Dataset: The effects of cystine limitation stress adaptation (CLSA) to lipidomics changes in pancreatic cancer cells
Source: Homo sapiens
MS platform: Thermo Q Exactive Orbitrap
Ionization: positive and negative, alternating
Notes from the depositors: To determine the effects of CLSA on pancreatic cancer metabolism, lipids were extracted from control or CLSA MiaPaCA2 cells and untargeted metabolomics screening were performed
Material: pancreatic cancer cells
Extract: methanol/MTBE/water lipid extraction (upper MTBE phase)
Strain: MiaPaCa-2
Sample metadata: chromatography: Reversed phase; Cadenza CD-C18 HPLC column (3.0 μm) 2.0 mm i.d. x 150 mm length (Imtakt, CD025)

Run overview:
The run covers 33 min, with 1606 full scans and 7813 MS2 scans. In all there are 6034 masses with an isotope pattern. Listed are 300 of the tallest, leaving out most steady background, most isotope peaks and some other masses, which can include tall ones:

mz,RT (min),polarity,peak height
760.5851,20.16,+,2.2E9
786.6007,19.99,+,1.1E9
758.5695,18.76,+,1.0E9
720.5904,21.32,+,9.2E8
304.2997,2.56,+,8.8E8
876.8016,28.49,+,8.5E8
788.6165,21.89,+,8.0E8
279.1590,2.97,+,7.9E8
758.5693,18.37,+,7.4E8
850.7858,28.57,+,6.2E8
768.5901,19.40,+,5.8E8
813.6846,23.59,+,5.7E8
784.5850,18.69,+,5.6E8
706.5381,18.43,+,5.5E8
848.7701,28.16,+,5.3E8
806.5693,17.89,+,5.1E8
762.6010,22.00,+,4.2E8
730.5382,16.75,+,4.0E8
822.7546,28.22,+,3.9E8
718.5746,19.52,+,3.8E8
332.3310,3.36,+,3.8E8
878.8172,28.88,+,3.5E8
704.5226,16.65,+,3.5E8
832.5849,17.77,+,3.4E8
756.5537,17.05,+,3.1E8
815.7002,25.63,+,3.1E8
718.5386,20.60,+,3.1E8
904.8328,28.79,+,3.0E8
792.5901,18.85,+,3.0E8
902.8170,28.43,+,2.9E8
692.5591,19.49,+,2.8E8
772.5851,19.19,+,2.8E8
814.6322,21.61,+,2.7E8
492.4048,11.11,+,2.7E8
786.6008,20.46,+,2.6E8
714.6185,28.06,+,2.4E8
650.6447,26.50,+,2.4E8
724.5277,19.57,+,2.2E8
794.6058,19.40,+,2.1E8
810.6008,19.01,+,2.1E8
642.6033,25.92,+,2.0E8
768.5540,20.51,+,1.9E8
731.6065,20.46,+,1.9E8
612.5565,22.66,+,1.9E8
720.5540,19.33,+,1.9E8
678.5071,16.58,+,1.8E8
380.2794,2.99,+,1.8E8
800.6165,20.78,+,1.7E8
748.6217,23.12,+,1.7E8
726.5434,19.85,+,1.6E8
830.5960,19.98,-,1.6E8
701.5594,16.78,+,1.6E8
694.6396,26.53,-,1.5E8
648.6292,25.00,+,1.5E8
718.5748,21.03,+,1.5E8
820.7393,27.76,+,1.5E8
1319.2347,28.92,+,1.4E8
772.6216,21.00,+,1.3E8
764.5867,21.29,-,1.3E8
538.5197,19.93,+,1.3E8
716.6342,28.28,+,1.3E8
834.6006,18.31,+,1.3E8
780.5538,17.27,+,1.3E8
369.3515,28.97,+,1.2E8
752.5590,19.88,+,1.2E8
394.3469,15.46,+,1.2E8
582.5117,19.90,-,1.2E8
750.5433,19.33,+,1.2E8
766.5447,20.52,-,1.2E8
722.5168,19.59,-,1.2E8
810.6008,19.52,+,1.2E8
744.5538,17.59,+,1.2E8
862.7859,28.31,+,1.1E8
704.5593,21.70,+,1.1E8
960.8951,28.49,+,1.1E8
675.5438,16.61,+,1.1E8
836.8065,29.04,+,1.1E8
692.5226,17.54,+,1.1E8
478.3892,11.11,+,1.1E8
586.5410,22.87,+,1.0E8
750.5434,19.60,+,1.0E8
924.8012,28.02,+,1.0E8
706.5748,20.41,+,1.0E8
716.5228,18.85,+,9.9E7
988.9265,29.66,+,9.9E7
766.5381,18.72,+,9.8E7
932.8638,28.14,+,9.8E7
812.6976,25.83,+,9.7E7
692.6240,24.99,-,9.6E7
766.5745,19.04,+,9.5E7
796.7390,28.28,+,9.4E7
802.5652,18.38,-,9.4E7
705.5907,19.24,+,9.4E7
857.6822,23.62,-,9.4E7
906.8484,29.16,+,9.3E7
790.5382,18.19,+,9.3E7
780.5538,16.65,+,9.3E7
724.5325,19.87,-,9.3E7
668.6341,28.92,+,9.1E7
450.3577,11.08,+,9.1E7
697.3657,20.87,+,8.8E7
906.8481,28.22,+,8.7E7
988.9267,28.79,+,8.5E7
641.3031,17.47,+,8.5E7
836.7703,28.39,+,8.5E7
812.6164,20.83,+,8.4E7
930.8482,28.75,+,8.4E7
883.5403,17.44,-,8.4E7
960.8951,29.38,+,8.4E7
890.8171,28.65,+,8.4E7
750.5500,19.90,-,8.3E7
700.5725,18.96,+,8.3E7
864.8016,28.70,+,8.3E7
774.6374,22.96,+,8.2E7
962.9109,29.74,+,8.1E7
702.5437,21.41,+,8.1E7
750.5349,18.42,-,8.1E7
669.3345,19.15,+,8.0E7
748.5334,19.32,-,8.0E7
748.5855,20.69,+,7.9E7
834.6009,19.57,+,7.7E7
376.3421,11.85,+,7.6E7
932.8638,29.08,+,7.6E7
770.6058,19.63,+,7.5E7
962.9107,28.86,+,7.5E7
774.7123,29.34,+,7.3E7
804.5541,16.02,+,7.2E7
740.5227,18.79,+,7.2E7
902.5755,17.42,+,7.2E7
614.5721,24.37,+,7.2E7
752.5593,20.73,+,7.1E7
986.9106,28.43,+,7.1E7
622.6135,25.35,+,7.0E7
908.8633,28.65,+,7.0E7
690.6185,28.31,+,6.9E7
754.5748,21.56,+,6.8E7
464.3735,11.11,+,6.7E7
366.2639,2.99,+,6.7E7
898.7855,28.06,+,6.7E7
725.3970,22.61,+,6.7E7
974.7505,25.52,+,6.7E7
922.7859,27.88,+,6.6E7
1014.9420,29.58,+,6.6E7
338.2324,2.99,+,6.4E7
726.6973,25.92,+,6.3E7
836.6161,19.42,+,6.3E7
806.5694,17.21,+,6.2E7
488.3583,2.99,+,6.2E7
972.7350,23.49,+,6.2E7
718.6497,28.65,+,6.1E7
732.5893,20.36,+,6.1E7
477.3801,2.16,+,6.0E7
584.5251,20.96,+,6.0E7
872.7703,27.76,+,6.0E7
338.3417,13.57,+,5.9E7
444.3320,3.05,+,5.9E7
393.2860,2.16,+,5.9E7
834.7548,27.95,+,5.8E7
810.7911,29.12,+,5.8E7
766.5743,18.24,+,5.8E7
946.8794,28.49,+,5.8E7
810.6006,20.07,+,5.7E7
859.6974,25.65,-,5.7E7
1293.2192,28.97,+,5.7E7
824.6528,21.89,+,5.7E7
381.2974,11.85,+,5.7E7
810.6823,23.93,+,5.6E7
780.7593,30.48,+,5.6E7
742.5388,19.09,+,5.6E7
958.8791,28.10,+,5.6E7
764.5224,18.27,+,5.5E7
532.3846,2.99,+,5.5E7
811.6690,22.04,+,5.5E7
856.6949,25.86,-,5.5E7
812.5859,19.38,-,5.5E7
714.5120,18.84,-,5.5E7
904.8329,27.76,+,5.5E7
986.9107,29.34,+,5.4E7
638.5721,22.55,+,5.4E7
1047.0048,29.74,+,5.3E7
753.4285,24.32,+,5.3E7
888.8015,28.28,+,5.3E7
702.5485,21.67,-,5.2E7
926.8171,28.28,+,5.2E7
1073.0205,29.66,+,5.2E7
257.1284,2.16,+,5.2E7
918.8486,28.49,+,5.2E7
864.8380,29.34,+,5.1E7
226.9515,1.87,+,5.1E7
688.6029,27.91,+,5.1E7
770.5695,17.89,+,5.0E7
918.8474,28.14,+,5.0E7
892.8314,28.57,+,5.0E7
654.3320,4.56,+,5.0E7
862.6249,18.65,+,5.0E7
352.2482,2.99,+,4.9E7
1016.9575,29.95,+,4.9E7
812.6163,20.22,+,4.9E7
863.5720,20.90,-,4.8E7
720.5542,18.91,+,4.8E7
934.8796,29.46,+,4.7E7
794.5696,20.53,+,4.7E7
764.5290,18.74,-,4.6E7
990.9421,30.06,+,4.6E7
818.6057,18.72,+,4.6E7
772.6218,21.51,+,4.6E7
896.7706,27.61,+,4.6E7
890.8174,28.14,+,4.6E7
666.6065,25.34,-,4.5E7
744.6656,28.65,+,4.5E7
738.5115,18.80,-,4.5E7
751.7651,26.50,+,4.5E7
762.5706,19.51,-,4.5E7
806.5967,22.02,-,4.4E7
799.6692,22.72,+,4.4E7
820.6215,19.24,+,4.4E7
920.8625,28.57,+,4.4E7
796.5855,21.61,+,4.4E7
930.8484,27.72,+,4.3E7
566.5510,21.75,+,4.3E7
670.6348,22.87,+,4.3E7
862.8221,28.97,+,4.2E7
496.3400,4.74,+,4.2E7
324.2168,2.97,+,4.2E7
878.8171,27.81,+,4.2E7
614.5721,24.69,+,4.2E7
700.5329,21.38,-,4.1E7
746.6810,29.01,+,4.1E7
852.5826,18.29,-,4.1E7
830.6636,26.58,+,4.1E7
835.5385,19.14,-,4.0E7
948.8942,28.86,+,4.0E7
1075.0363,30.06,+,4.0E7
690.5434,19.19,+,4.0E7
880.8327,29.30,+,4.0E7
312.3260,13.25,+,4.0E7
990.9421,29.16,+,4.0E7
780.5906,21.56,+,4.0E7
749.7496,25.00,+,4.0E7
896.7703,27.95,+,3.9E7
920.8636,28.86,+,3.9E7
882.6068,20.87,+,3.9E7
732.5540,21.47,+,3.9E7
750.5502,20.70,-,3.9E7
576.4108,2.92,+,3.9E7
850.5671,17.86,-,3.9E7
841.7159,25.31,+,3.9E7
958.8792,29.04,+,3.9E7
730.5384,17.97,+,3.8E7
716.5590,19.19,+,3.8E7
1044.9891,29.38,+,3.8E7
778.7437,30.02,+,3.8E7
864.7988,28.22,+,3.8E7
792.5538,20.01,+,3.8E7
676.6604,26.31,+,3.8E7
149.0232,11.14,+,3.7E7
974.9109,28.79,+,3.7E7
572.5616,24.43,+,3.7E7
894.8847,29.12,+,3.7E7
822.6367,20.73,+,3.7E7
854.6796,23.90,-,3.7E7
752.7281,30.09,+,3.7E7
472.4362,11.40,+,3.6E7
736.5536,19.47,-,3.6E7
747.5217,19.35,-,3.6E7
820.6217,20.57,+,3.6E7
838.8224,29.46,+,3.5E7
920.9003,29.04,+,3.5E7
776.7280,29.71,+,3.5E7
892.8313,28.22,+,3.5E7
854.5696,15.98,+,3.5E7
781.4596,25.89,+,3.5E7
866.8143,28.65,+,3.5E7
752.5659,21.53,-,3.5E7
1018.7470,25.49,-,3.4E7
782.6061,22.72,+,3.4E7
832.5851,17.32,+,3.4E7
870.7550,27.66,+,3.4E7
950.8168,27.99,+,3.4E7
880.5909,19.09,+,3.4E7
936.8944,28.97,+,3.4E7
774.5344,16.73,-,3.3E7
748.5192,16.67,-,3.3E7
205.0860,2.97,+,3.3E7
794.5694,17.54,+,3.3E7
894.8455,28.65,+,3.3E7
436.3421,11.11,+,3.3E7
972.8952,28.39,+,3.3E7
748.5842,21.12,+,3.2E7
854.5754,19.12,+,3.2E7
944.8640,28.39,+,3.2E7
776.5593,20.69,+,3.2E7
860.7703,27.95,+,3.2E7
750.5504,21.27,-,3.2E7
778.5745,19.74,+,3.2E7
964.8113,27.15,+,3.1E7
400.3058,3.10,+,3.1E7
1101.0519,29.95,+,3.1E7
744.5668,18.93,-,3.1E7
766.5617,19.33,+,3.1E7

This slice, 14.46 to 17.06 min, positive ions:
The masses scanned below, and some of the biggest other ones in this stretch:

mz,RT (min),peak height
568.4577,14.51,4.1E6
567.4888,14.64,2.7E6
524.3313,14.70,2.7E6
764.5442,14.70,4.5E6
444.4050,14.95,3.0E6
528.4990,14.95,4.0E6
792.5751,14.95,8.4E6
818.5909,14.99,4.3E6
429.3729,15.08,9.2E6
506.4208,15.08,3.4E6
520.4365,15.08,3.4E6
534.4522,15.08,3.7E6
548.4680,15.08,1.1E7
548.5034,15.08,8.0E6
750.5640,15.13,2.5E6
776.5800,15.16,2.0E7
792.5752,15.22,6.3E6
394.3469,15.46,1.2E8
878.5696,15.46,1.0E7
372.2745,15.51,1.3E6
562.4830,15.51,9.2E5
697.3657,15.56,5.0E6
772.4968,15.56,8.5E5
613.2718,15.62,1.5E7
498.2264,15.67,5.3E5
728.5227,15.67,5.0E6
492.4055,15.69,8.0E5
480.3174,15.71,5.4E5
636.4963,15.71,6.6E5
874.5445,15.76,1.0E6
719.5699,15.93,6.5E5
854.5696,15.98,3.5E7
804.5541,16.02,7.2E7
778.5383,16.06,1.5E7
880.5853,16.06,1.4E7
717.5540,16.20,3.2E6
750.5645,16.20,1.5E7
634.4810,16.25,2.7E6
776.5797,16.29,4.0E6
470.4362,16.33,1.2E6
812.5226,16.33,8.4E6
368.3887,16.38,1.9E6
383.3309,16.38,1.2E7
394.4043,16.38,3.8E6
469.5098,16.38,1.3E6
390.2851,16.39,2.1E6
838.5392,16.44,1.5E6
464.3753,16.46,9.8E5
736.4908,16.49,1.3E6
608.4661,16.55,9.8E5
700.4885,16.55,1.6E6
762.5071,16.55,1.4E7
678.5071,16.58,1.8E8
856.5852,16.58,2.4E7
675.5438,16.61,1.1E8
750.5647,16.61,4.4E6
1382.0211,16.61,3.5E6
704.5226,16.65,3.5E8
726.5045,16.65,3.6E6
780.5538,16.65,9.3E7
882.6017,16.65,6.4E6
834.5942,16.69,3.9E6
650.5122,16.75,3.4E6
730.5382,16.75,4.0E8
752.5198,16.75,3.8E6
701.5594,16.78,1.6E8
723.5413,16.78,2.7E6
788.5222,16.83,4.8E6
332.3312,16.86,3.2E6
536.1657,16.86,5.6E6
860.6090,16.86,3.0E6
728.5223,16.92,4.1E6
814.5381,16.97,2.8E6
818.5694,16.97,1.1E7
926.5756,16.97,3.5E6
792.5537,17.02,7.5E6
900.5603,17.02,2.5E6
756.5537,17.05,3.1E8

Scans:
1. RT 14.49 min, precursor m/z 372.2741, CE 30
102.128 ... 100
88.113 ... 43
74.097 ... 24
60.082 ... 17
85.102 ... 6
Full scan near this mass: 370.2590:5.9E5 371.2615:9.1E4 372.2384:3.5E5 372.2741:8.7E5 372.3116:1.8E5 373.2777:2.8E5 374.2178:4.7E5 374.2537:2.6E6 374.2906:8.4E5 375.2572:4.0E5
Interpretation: Best ion formula, uncertain: C20H38NO5+.
Annotated peaks: 102.128 C6H16N+; 88.113 C5H14N+; 85.102 C6H13+; 74.097 C4H12N+; 60.082 C3H10N+

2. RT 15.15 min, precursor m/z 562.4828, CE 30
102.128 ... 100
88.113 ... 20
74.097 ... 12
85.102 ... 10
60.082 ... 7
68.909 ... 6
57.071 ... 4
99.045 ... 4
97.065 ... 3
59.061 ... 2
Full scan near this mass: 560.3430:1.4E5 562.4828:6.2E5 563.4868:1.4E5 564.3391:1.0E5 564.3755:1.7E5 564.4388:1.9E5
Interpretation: Level 4: C35H64NO4+.
Annotated peaks: 85.102 C6H13+; 57.071 C4H9+

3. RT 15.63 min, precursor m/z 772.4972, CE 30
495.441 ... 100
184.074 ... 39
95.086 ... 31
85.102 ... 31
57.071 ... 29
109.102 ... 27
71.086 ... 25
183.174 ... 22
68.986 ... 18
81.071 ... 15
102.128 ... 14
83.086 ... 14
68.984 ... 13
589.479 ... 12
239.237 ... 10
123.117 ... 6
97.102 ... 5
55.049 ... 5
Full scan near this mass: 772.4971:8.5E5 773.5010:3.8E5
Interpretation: Best ion formula, uncertain: C37H75NO13P+. Likely class: Glycerophospholipids.
Annotated peaks: 495.441 C31H59O4+; 239.237 C16H31O+; 184.074 C5H15NO4P+; 183.174 C12H23O+; 123.117 C9H15+; 109.102 C8H13+; 97.102 C7H13+; 95.086 C7H11+; 85.102 C6H13+; 83.086 C6H11+; 81.071 C6H9+; 71.086 C5H11+; 57.071 C4H9+

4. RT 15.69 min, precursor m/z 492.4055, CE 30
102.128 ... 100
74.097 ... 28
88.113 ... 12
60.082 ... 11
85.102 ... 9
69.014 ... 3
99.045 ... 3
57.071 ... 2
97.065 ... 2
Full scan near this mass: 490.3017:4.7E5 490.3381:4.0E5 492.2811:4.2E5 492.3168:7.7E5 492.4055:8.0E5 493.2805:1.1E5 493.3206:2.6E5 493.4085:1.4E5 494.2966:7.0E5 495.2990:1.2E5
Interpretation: Best ion formula, uncertain: C30H54NO4+. The spectrum may be mixed.
Annotated peaks: 85.102 C6H13+

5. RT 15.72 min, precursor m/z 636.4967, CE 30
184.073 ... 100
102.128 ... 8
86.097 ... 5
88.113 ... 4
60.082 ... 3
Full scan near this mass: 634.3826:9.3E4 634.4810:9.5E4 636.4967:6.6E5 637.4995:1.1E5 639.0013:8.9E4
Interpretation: Ion C34H71NO7P+, likely [M+H]+ of C34H70NO7P; structure open. Likely class: Glycerophospholipids.
Annotated peaks: 184.073 C5H15NO4P+; 102.128 C6H16N+; 86.097 C5H12N+

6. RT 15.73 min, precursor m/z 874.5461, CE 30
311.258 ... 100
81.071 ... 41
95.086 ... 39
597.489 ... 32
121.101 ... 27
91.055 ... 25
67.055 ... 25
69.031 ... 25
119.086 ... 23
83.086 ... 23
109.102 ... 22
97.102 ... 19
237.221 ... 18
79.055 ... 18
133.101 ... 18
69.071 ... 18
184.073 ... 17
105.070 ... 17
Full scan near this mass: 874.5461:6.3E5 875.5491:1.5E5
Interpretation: Likely the lipid PI 36:5 (C45H77O13P, [M+NH4]+).
Annotated peaks: 597.489 C39H65O4+; 311.258 C19H35O3+; 237.221 C16H29O+; 184.073 C5H15NO4P+; 133.101 C10H13+; 121.101 C9H13+; 119.086 C9H11+; 109.102 C8H13+; 105.070 C8H9+; 97.102 C7H13+; 95.086 C7H11+; 91.055 C7H7+; 83.086 C6H11+; 81.071 C6H9+; 79.055 C6H7+; 69.071 C5H9+; 67.055 C5H7+

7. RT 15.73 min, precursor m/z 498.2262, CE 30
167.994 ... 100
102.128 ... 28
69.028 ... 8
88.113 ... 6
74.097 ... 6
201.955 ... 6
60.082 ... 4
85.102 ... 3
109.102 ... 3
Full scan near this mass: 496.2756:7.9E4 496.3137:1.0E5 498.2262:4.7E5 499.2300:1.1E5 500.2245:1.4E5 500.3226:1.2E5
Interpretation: By mass alone: 102.128 C6H16N+, 88.113 C5H14N+, 74.097 C4H12N+.

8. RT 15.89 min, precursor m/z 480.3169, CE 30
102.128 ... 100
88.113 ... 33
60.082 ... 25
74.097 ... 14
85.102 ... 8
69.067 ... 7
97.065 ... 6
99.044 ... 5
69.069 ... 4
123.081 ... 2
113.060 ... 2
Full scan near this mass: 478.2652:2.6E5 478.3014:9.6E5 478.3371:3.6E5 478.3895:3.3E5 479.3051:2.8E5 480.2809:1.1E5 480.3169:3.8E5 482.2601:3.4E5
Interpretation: Tentative formulas, best first: C23H46NO9+, score 0.70. If C23H46NO9+: assigned product ions: 99.044 C5H7O2+, 97.065 C6H9O+, 85.102 C6H13+.

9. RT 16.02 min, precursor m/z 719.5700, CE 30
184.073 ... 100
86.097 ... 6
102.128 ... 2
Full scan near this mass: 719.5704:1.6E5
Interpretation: Best ion formula, uncertain: C39H80N2O7P+.
Annotated peaks: 184.073 C5H15NO4P+; 86.097 C5H12N+

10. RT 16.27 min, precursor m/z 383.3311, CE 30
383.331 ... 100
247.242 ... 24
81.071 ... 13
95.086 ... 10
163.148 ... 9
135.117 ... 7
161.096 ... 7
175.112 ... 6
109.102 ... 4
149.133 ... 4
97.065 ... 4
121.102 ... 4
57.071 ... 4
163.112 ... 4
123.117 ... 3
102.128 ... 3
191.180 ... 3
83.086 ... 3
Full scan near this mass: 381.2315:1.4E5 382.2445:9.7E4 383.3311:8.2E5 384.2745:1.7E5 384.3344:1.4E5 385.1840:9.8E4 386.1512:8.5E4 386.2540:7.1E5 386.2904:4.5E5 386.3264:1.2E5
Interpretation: Ion C27H43O+, likely [M+H]+ of C27H42O; structure open.
Annotated peaks: 383.331 precursor; 247.242 C18H31+; 191.180 C14H23+; 175.112 C12H15O+; 163.148 C12H19+; 163.112 C11H15O+; 161.096 C11H13O+; 149.133 C11H17+; 135.117 C10H15+; 123.117 C9H15+; 121.102 C9H13+; 109.102 C8H13+; 97.065 C6H9O+; 95.086 C7H11+; 83.086 C6H11+; 81.071 C6H9+; 57.071 C4H9+

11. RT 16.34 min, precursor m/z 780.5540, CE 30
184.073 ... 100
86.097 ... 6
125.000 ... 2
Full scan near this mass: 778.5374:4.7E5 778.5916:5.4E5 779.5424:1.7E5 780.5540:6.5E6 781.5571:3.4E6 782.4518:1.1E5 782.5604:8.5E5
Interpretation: Ion C44H79NO8P+, likely [M+H]+ of C44H78NO8P; structure open. Likely class: Glycerophospholipids.
Annotated peaks: 184.073 C5H15NO4P+; 86.097 C5H12N+

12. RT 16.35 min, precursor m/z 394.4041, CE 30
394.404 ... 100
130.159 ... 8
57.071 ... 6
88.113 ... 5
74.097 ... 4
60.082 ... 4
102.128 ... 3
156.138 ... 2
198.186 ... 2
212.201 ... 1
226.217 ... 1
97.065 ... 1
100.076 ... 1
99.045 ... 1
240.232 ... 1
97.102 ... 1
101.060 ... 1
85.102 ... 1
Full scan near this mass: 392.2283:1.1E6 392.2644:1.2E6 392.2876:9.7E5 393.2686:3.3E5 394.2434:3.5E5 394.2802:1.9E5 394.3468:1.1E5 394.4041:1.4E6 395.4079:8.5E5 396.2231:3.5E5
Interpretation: Ion C26H52NO+, likely [M+H]+ of C26H51NO; structure open.
Annotated peaks: 394.404 precursor; 240.232 C15H30NO+; 226.217 C14H28NO+; 212.201 C13H26NO+; 198.186 C12H24NO+; 156.138 C9H18NO+; 130.159 C8H20N+; 102.128 C6H16N+; 100.076 C5H10NO+; 97.102 C7H13+; 97.065 C6H9O+; 88.113 C5H14N+; 85.102 C6H13+; 74.097 C4H12N+; 60.082 C3H10N+; 57.071 C4H9+
Chance of each structure for C26H51NO [M+H]+: N-octyloctadec-9-enamide, CCCCCCCCC=CCCCCCCCC(=O)NCCCCCCCC, p=0.28; N,N-dibutyloctadec-9-enamide, CCCCCCCCC=CCCCCCCCC(=O)N(CCCC)CCCC, p=0.23; not listed, p=0.49

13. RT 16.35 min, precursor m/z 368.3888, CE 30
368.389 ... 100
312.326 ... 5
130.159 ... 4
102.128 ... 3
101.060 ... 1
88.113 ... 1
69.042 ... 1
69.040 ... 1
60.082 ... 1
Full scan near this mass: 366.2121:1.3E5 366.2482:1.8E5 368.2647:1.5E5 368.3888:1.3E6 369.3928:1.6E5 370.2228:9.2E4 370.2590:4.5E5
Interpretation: Composition C24H50NO+; not identified further. Likely class: Fatty Acyls.
Annotated peaks: 368.389 precursor; 312.326 C20H42NO+ loss of C4H8; 130.159 C8H20N+; 102.128 C6H16N+; 88.113 C5H14N+; 60.082 C3H10N+
Chance of each structure for C24H49NO [M+H]+: N,N-dibutylhexadecanamide, CCCCCCCCCCCCCCCC(=O)N(CCCC)CCCC, p=0.17; not listed, p=0.83

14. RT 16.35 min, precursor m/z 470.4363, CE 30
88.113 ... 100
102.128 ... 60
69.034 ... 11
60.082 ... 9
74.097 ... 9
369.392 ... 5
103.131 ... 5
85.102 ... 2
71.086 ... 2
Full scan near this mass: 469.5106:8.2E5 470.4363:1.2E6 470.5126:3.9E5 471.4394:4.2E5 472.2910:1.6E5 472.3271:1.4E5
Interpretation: Best formula C32H55NO as [M+H]+; not identified further.
Annotated peaks: 102.128 C6H16N+; 88.113 C5H14N+; 74.097 C4H12N+; 69.034 C4H5O+; 60.082 C3H10N+

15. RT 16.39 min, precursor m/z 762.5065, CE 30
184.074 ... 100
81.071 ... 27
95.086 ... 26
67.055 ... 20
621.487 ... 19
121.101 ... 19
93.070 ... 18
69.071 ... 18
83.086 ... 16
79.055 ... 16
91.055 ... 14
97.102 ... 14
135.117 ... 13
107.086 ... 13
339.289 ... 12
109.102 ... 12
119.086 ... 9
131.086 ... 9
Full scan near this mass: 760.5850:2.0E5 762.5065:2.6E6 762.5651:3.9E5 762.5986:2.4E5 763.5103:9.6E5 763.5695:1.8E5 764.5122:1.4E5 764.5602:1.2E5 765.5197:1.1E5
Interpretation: Composition C43H73NO8P+; not identified further. Likely class: Glycerophospholipids.
Annotated peaks: 339.289 C21H39O3+; 184.074 C5H15NO4P+; 135.117 C10H15+; 131.086 C10H11+; 121.101 C9H13+; 119.086 C9H11+; 109.102 C8H13+; 107.086 C8H11+; 97.102 C7H13+; 95.086 C7H11+; 93.070 C7H9+; 91.055 C7H7+; 83.086 C6H11+; 81.071 C6H9+; 79.055 C6H7+; 69.071 C5H9+; 67.055 C5H7+

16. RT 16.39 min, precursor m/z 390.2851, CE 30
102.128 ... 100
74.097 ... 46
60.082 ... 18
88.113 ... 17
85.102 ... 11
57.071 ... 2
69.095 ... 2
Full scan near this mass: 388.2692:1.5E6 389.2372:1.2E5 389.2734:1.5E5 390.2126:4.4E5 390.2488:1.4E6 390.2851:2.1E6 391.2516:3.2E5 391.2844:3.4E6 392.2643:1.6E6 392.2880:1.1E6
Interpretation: By mass alone: 102.128 C6H16N+, 88.113 C5H14N+, 85.102 C6H13+, 74.097 C4H12N+. Tentative formulas, best first: C20H40NO6+, score 0.85.

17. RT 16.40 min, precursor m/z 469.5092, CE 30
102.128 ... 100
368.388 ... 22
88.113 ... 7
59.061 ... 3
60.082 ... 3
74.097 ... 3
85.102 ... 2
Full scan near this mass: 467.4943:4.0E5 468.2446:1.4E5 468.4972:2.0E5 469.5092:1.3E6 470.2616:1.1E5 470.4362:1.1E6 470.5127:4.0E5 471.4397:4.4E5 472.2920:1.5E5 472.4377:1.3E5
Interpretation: Ion C30H65N2O+; neutral C30H64N2O, RDBE 0; structure open.
Annotated peaks: 368.388 C24H50NO+; 102.128 C6H16N+; 88.113 C5H14N+

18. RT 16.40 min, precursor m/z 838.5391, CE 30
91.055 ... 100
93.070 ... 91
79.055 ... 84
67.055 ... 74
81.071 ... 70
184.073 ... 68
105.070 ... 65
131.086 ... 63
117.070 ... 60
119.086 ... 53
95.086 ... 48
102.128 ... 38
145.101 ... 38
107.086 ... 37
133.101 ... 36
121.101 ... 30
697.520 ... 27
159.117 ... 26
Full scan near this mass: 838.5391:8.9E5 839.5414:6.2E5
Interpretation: Composition C49H77NO8P+; not identified further.
Annotated peaks: 697.520 C47H69O4+; 184.073 C5H15NO4P+; 159.117 C12H15+; 145.101 C11H13+; 133.101 C10H13+; 131.086 C10H11+; 121.101 C9H13+; 119.086 C9H11+; 117.070 C9H9+; 107.086 C8H11+; 105.070 C8H9+; 102.128 C6H16N+; 95.086 C7H11+; 93.070 C7H9+; 91.055 C7H7+; 81.071 C6H9+; 79.055 C6H7+; 67.055 C5H7+

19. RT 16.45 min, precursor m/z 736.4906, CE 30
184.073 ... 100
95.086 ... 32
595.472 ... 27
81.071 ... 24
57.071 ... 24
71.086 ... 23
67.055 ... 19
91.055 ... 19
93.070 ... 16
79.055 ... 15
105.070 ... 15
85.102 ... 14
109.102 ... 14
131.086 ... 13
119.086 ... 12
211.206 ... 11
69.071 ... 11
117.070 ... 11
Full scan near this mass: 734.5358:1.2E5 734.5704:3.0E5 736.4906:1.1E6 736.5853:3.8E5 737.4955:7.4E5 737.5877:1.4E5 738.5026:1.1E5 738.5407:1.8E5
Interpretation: Composition C41H71NO8P+; not identified further. Likely class: Glycerophospholipids.
Annotated peaks: 595.472 C39H63O4+; 211.206 C14H27O+; 184.073 C5H15NO4P+; 131.086 C10H11+; 119.086 C9H11+; 117.070 C9H9+; 109.102 C8H13+; 105.070 C8H9+; 95.086 C7H11+; 93.070 C7H9+; 91.055 C7H7+; 85.102 C6H13+; 81.071 C6H9+; 79.055 C6H7+; 71.086 C5H11+; 69.071 C5H9+; 67.055 C5H7+; 57.071 C4H9+

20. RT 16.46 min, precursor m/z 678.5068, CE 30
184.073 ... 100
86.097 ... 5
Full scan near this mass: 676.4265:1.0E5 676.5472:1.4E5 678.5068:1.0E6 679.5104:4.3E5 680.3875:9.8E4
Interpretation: phosphatidylcholine; PC 28:0; C36H72NO8P; [M+H]+.
Annotated peaks: 184.073 C5H15NO4P+; 86.097 C5H12N+

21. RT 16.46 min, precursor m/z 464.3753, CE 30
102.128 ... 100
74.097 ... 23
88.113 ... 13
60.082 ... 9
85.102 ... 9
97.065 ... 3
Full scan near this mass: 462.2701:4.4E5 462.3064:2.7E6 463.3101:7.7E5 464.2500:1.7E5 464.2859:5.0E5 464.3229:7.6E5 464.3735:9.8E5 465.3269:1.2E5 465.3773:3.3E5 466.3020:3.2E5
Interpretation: By mass alone: 102.128 C6H16N+, 88.113 C5H14N+, 85.102 C6H13+, 74.097 C4H12N+. Tentative formulas, best first: C28H50NO4+, score 0.49. The spectrum may be mixed.

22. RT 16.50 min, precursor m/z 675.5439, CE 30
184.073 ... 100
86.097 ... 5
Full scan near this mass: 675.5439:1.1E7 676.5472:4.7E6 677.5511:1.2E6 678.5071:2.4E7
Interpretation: Fragments are those of a sphingomyelin. Mass fits SM 32:1;O2, C37H75N2O6P, as [M+H]+.
Annotated peaks: 184.073 C5H15NO4P+; 86.097 C5H12N+

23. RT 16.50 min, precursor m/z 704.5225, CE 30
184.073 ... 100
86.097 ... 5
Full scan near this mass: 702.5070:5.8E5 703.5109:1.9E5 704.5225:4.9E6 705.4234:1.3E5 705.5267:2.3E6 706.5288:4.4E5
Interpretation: Lipid PC 30:1 (C38H74NO8P, [M+H]+); chains and positions are not fixed.
Annotated peaks: 184.073 C5H15NO4P+; 86.097 C5H12N+

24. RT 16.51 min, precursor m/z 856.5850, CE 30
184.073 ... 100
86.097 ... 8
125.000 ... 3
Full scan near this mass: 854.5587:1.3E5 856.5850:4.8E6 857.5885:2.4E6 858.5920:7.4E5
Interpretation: Level 3: PC 42:9 | C50H82NO8P | [M+H]+.
Annotated peaks: 184.073 C5H15NO4P+; 86.097 C5H12N+

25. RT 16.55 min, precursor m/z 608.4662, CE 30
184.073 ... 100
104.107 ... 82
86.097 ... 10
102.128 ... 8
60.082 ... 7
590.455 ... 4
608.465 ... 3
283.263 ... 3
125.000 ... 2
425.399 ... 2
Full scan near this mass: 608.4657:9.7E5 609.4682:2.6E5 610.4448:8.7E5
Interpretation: Fragments are those of a lysophosphatidylcholine. Mass fits LPC 24:0, C32H66NO7P, as [M+H]+.
Annotated peaks: 608.465 precursor; 590.455 C32H65NO6P+ loss of H2O; 184.073 C5H15NO4P+; 104.107 C5H14NO+; 102.128 C6H16N+; 86.097 C5H12N+; 60.082 C3H10N+

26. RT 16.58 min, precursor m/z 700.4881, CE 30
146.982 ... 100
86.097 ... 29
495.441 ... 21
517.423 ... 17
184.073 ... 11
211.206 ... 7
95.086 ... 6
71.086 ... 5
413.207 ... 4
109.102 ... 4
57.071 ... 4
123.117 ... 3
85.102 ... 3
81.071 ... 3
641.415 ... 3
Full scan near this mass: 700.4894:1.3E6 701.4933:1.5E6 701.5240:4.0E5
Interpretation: Elutes with scan 20, and together they fit one molecule, C36H72NO8P, as [M+H]+ there and [M+Na]+ here. PC 28:0, C36H72NO8P, [M+Na]+ (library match).
Annotated peaks: 495.441 C31H59O4+; 413.207 C19H35NaO6P+; 211.206 C14H27O+; 146.982 C2H5NaO4P+; 123.117 C9H15+; 109.102 C8H13+; 95.086 C7H11+; 86.097 C5H12N+; 85.102 C6H13+; 81.071 C6H9+; 71.086 C5H11+; 57.071 C4H9+

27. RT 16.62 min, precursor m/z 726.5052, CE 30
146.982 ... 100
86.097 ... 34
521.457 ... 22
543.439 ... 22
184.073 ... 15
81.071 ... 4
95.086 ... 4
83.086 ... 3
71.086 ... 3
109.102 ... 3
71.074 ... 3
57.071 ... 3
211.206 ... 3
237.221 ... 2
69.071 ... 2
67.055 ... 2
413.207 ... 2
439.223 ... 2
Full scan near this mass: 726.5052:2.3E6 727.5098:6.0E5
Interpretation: Elutes with scan 23, and the two masses fit one molecule, C38H74NO8P, as [M+H]+ there and [M+Na]+ here. Lipid PC 30:1 (C38H74NO8P, [M+Na]+); chains and positions are not fixed.
Annotated peaks: 543.439 C33H60NaO4+; 521.457 C33H61O4+; 146.982 C2H5NaO4P+; 86.097 C5H12N+

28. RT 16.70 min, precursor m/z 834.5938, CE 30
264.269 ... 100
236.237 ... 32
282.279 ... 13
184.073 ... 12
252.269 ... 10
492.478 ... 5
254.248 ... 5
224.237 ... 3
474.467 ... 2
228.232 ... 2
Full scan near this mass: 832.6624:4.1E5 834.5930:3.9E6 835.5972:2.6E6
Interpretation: Ion C44H84NO13+, likely [M+H]+ of C44H83NO13; structure open. Likely class: Sphingolipids.
Annotated peaks: 492.478 C32H62NO2+; 282.279 C18H36NO+; 264.269 C18H34N+; 254.248 C16H32NO+; 252.269 C17H34N+; 236.237 C16H30N+

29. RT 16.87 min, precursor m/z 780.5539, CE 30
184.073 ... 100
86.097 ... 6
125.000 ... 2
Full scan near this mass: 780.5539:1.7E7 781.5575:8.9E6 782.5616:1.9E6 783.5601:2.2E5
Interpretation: phosphatidylcholine; PC 36:5; C44H78NO8P; [M+H]+.
Annotated peaks: 184.073 C5H15NO4P+; 86.097 C5H12N+

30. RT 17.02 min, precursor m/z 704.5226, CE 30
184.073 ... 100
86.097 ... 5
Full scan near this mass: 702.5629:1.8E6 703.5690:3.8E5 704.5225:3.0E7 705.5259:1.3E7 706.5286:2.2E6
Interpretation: Lipid PC 30:1 (C38H74NO8P, [M+H]+); chains and positions are not fixed.
Annotated peaks: 184.073 C5H15NO4P+; 86.097 C5H12N+

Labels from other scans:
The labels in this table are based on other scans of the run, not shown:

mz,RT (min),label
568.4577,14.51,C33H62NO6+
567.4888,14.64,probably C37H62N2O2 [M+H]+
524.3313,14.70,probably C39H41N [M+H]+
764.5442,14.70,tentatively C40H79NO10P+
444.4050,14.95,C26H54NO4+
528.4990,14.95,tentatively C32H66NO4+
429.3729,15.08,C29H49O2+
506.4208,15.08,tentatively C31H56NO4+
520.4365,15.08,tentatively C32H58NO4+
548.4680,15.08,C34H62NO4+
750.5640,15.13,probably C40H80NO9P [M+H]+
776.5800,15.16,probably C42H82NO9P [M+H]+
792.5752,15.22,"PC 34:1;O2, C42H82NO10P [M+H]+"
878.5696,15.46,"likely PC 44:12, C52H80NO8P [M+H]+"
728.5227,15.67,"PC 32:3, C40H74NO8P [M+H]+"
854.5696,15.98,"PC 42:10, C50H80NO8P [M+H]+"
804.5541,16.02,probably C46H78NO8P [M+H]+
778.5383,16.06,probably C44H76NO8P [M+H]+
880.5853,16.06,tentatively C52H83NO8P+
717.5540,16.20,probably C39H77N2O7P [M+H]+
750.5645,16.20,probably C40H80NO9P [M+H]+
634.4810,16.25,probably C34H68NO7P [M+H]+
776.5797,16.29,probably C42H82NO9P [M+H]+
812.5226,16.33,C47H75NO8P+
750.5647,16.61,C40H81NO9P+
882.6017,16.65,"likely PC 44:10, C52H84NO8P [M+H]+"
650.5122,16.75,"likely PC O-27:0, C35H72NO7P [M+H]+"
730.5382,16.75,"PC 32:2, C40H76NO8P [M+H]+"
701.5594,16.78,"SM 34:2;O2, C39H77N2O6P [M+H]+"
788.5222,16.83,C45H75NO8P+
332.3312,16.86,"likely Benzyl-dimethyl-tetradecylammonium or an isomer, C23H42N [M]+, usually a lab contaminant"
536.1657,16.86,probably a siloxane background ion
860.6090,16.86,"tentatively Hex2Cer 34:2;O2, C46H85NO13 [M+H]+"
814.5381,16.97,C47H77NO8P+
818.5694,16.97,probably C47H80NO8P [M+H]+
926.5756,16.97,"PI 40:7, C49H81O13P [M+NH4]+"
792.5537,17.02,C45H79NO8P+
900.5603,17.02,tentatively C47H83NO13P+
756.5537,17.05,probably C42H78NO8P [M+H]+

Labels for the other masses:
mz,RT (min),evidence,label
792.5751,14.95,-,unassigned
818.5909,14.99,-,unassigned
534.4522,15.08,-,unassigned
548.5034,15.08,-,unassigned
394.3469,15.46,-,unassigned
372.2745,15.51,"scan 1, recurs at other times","tentatively C20H38NO5+ (perhaps background, or a peak's tail)"
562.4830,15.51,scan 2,C35H64NO4+
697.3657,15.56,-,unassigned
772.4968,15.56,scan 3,tentatively C37H75NO13P+
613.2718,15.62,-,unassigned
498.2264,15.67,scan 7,unassigned
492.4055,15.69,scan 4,tentatively C30H54NO4+ (the spectrum may be mixed)
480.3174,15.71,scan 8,unassigned
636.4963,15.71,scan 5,probably C34H70NO7P [M+H]+
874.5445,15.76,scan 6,"likely PI 36:5, C45H77O13P [M+NH4]+"
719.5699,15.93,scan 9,tentatively C39H80N2O7P+
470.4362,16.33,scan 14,probably C32H55NO [M+H]+
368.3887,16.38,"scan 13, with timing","C24H50NO+, probably an in-source fragment of the molecule that gives 469.5098 (C30H65N2O+)"
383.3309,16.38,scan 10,probably C27H42O [M+H]+
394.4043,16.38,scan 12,probably C26H51NO [M+H]+
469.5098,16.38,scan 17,C30H65N2O+
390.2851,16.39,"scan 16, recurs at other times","unassigned (perhaps background, or a peak's tail)"
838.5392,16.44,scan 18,C49H77NO8P+
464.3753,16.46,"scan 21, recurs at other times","unassigned (perhaps background, or a peak's tail)"
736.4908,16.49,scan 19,C41H71NO8P+
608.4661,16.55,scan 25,"LPC 24:0, C32H66NO7P [M+H]+"
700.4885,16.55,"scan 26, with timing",probably [M+Na]+ of the molecule that gives 678.5071 (PC 28:0)
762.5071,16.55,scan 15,C43H73NO8P+
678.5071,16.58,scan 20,"PC 28:0, C36H72NO8P [M+H]+"
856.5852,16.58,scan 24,"PC 42:9, C50H82NO8P [M+H]+"
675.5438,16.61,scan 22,"SM 32:1;O2, C37H75N2O6P [M+H]+"
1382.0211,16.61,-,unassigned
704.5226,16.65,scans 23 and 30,"PC 30:1, C38H74NO8P [M+H]+"
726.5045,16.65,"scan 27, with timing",probably [M+Na]+ of the molecule that gives 704.5226 (PC 30:1)
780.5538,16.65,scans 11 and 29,"PC 36:5, C44H78NO8P [M+H]+"
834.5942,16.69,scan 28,probably C44H83NO13 [M+H]+
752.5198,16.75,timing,probably [M+Na]+ of the molecule that gives 730.5382 (PC 32:2)
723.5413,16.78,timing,probably [M+Na]+ of the molecule that gives 701.5594 (SM 34:2;O2)
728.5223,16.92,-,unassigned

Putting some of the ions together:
- At 16.58 min, 2 masses probably come from one molecule, PC 28:0 (C36H72NO8P): 678.5071 [M+H]+ and 700.4885 [M+Na]+.
- At 16.65 min, 2 masses probably come from one molecule, PC 30:1 (C38H74NO8P): 704.5226 [M+H]+ and 726.5045 [M+Na]+.
- At 16.75 min, 2 masses probably come from one molecule, PC 32:2 (C40H76NO8P): 730.5382 [M+H]+ and 752.5198 [M+Na]+.
- At 16.78 min, 2 masses probably come from one molecule, SM 34:2;O2 (C39H77N2O6P): 701.5594 [M+H]+ and 723.5413 [M+Na]+.